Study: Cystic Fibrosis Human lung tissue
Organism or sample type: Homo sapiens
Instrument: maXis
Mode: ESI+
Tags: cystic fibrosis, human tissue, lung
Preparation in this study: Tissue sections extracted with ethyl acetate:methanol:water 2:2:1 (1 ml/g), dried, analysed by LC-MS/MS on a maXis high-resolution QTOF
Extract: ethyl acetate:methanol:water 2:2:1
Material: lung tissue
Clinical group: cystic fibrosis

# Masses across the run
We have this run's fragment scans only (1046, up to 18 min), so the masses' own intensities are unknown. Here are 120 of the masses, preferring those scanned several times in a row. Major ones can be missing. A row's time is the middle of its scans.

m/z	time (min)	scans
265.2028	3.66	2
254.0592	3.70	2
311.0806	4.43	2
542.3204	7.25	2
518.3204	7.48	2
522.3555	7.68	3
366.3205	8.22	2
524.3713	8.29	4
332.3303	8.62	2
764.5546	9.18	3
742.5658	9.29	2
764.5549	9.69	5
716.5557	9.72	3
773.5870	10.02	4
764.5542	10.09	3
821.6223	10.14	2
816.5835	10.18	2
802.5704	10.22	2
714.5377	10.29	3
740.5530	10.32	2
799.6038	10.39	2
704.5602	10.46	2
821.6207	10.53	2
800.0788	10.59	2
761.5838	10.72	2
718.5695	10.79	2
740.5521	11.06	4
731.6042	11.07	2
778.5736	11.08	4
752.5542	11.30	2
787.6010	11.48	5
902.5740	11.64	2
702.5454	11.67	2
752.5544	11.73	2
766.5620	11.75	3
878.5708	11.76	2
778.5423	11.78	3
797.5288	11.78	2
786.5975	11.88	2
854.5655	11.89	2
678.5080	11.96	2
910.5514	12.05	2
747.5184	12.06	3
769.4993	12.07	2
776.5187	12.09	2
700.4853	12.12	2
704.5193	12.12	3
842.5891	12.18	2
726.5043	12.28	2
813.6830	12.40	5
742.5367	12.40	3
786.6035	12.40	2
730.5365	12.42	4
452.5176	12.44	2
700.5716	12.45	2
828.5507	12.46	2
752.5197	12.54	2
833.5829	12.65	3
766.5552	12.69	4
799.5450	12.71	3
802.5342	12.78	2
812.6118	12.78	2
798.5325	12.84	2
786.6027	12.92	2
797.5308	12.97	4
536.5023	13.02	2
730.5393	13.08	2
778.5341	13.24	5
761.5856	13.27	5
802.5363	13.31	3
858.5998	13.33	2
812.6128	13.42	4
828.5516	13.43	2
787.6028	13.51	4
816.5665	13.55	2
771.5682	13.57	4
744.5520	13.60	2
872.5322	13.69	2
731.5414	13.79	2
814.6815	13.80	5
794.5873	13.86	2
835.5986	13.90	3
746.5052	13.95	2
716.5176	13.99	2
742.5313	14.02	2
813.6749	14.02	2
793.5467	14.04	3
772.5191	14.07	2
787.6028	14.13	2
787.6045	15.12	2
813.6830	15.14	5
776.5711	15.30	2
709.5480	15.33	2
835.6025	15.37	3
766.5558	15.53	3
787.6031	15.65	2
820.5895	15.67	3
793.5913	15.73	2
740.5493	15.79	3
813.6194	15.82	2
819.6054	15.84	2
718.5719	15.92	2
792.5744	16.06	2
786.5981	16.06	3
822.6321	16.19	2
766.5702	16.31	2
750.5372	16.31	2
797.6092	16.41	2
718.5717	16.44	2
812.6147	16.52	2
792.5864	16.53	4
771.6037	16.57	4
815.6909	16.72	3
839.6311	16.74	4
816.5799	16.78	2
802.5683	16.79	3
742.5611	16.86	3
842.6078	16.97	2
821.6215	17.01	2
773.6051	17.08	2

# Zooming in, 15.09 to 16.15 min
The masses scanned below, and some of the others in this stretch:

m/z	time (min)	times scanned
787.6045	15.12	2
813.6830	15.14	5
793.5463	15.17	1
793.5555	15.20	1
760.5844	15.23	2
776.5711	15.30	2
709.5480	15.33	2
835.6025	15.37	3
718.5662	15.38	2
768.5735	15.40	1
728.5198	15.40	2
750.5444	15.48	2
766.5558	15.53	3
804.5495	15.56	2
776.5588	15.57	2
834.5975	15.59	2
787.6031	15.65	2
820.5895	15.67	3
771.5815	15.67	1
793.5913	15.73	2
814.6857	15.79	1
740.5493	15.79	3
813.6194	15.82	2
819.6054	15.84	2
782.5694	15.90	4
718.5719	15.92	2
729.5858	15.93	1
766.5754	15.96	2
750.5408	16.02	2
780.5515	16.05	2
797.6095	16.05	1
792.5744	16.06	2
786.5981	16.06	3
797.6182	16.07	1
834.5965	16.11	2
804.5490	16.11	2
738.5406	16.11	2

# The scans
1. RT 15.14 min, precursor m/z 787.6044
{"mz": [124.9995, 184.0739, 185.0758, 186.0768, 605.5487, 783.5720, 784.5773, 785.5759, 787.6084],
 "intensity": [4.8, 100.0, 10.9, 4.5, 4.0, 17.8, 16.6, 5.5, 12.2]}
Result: Composition C44H85NO8P+; not identified further. Class: Glycerophospholipids. The selected precursor is its M+1 isotope peak.

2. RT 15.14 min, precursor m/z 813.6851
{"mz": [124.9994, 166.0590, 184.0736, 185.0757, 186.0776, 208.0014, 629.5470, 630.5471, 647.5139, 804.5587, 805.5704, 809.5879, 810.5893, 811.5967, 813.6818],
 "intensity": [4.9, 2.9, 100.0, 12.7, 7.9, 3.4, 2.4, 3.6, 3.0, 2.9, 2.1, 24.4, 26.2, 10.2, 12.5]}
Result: Fragments are those of a sphingomyelin. Mass fits SM 42:2;O2, C47H93N2O6P, as [M+H]+. Only the total of carbons and double bonds is known.

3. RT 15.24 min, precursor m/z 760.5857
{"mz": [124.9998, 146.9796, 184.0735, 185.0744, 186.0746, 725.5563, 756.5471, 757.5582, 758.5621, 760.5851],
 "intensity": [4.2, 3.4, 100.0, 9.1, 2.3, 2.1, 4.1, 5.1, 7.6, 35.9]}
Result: Ion C42H83NO8P+, likely [M+H]+ of C42H82NO8P; structure open. Class: Glycerophospholipids.

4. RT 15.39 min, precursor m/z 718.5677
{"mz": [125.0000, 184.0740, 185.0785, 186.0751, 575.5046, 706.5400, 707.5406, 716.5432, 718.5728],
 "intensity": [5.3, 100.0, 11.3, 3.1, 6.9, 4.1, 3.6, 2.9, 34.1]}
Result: Ion C40H81NO7P+, likely [M+H]+ of C40H80NO7P; structure open. Class: Glycerophospholipids.
Peak formulas, by exact mass:
- 575.5046 C37H67O4+
- 718.5728 C40H81NO7P+ precursor

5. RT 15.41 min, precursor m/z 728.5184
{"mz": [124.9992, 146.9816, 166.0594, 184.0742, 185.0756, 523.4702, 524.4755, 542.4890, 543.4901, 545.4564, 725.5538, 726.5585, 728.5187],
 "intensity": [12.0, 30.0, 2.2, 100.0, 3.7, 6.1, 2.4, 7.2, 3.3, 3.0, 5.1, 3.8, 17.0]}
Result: Composition C38H76NNaO8P+; not identified further. Class: Glycerophospholipids. Another ion of the same compound would help confirm this.

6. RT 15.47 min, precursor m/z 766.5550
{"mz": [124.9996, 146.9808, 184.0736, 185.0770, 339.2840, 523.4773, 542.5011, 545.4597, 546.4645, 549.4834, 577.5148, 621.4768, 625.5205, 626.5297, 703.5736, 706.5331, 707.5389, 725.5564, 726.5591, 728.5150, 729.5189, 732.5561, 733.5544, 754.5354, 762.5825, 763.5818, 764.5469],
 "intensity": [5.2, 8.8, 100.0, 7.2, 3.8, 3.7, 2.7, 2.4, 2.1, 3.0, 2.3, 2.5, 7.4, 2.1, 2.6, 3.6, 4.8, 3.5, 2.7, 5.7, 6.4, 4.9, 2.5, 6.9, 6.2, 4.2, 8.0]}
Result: Tentative composition C40H81NO10P+. A better scan would help confirm this.
Peak formulas, by exact mass:
- 625.5205 C34H74O7P+

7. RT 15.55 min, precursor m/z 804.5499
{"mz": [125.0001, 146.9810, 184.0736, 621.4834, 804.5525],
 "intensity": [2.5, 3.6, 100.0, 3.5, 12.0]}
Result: [M+H]+ of PC 38:7, C46H78NO8P.

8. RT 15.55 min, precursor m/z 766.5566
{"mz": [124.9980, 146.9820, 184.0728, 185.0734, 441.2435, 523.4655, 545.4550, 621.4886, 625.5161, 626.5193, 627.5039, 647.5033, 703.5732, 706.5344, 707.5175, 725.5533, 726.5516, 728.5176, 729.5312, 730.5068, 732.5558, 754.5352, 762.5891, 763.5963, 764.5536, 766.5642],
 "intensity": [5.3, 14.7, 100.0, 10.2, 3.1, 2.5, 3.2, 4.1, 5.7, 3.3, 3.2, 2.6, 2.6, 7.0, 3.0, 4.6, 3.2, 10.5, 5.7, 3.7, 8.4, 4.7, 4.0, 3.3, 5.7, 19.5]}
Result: Ion C40H81NO10P+, likely [M+H]+ of C40H80NO10P; structure open. Class: Glycerophospholipids. A better scan would help confirm this.
Peak formulas, by exact mass:
- 625.5161 C34H74O7P+
- 706.5344 C38H77NO8P+ (C2H4O2 lost)
- 766.5642 C40H81NO10P+ precursor

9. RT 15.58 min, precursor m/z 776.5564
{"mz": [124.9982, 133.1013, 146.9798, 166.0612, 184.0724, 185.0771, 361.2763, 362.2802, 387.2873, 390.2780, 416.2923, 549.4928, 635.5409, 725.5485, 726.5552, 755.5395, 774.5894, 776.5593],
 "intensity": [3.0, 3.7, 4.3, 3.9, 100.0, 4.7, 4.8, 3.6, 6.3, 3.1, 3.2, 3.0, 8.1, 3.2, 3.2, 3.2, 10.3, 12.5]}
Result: Tentative composition C45H79NO7P+. Class: Glycerophospholipids.
Peak formulas, by exact mass:
- 387.2873 C25H39O3+
- 635.5409 C43H71O3+
- 776.5593 C45H79NO7P+ precursor

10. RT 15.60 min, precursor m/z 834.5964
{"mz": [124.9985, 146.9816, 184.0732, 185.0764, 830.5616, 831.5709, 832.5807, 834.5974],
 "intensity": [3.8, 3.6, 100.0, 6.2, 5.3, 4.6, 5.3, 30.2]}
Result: [M+H]+ of PC 40:6, C48H84NO8P.

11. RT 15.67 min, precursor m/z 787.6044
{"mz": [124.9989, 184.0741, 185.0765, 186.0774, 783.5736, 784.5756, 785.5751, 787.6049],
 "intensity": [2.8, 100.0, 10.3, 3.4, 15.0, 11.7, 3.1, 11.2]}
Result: Composition C44H85NO8P+; not identified further. Class: Glycerophospholipids. The selected precursor is its M+1 isotope peak.

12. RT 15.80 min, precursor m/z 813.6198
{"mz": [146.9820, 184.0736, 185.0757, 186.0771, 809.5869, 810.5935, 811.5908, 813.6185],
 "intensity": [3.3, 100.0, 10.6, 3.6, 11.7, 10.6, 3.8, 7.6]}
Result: Likely the lipid PC 38:3 (C46H86NO8P, [M+H]+). The selected precursor is its M+1 isotope peak.

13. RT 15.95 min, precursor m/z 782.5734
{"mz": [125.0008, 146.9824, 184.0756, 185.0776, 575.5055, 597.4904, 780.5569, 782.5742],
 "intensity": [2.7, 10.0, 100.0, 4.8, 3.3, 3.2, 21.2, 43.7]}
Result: Tentative composition C44H81NO8P+. Class: Glycerophospholipids.

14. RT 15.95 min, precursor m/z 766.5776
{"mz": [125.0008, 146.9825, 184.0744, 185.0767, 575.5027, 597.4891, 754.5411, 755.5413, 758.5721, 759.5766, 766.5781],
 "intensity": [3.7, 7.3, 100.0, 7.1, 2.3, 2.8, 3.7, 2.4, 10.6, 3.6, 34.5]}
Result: Tentative composition C44H81NO7P+. Class: Glycerophospholipids.

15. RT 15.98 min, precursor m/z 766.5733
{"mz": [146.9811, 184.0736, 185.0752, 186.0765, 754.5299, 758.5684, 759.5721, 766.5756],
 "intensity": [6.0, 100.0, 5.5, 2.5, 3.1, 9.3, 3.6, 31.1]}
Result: Tentative composition C44H81NO7P+. Class: Glycerophospholipids.

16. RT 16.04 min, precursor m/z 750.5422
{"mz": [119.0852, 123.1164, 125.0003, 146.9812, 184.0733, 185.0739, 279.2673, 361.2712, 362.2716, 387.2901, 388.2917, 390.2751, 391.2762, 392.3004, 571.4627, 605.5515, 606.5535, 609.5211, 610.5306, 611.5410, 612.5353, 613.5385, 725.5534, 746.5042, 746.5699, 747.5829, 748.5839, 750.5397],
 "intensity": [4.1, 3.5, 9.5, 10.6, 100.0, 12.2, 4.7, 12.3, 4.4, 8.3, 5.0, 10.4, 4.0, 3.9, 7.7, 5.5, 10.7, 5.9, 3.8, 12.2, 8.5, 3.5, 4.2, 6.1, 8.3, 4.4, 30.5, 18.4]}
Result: Tentative composition C40H81NO7PS+. Class: Glycerophospholipids.
Peak formulas, by exact mass:
- 119.0852 C9H11+
- 279.2673 C19H35O+
- 605.5515 C39H73O4+
- 606.5535 C35H77NO4P+
- 611.5410 C38H75O3S+
- 612.5353 C37H74NO3S+
- 750.5397 C40H81NO7PS+ precursor

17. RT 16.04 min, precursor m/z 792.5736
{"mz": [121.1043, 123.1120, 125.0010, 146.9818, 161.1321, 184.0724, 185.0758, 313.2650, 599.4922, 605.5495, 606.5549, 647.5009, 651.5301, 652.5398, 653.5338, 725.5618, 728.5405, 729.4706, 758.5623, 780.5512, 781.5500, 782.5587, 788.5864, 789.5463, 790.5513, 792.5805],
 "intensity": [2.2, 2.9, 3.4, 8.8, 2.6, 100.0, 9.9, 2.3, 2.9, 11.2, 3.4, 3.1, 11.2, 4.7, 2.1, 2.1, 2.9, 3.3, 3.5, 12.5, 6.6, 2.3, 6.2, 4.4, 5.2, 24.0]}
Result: Ion C42H83NO10P+, likely [M+H]+ of C42H82NO10P; structure open. Class: Glycerophospholipids.
Peak formulas, by exact mass:
- 605.5495 C39H73O4+
- 651.5301 C36H76O7P+
- 792.5805 C42H83NO10P+ precursor

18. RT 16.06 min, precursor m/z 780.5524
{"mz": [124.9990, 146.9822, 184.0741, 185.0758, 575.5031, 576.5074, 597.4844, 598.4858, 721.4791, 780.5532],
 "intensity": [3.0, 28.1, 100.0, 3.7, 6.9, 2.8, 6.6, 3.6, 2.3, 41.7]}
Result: Tentative composition C42H80NNaO8P+. Class: Glycerophospholipids.

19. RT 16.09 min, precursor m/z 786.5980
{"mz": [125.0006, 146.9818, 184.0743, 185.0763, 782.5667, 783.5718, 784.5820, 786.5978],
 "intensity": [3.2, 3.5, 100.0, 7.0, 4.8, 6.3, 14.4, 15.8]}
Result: Composition C44H85NO8P+; not identified further. Class: Glycerophospholipids.

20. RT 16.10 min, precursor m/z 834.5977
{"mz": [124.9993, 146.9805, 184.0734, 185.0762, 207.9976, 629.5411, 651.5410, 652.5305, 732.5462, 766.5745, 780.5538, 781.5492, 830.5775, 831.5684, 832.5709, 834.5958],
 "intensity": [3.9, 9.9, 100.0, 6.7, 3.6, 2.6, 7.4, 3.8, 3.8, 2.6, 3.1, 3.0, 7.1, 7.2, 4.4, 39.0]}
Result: Likely the lipid PC 40:6 (C48H84NO8P, [M+H]+).

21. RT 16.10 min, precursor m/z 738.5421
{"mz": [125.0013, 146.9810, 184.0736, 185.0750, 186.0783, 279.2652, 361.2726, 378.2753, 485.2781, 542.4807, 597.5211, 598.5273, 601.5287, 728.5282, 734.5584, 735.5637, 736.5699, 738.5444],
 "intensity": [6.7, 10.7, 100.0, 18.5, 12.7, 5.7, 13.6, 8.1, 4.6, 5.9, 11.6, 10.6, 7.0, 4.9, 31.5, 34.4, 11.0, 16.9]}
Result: Tentative composition C42H77NO7P+. Class: Glycerophospholipids.
Peak formulas, by exact mass:
- 279.2652 C19H35O+
- 361.2726 C23H37O3+
- 597.5211 C40H69O3+
- 598.5273 C36H73NO3P+
- 601.5287 C36H74O4P+
- 738.5444 C42H77NO7P+ precursor

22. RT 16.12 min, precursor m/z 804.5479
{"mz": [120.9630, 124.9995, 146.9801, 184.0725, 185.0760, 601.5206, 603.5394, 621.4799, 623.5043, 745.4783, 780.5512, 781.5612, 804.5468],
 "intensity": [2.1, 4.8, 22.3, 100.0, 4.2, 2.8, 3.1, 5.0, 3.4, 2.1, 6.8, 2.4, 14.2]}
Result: [M+H]+ of PC 38:7, C46H78NO8P.

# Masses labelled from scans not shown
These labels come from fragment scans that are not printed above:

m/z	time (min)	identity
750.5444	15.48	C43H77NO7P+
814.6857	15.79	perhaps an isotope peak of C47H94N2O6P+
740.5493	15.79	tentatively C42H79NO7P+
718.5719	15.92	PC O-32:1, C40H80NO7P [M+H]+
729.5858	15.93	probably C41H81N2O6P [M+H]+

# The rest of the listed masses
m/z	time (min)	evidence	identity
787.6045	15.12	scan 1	perhaps an isotope peak of C44H85NO8P+
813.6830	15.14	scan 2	SM 42:2;O2, C47H93N2O6P [M+H]+
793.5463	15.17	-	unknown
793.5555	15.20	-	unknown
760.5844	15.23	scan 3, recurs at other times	probably C42H82NO8P [M+H]+ (perhaps background, or a peak's tail)
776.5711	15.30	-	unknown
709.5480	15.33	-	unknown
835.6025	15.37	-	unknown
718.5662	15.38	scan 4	probably C40H80NO7P [M+H]+
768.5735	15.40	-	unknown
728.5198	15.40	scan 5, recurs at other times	probably C38H76NNaO8P+ (perhaps background, or a peak's tail)
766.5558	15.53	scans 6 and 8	probably C40H80NO10P [M+H]+
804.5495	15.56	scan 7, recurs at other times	PC 38:7, C46H78NO8P [M+H]+ (perhaps background, or a peak's tail)
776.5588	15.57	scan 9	tentatively C45H79NO7P+
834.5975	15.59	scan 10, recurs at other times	PC 40:6, C48H84NO8P [M+H]+ (perhaps background, or a peak's tail)
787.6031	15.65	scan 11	perhaps an isotope peak of C44H85NO8P+
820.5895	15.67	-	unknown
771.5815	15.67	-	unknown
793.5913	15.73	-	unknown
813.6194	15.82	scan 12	perhaps an isotope peak of C46H87NO8P+
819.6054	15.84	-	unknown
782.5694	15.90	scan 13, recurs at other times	tentatively C44H81NO8P+ (perhaps background, or a peak's tail)
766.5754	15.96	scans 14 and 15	tentatively C44H81NO7P+
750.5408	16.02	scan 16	tentatively C40H81NO7PS+
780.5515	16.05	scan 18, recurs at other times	tentatively C42H80NNaO8P+ (perhaps background, or a peak's tail)
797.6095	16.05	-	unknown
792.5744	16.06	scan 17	probably C42H82NO10P [M+H]+
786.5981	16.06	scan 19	C44H85NO8P+
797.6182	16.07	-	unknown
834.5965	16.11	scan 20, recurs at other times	likely PC 40:6, C48H84NO8P [M+H]+ (perhaps background, or a peak's tail)
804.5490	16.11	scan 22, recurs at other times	PC 38:7, C46H78NO8P [M+H]+ (perhaps background, or a peak's tail)
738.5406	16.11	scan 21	tentatively C42H77NO7P+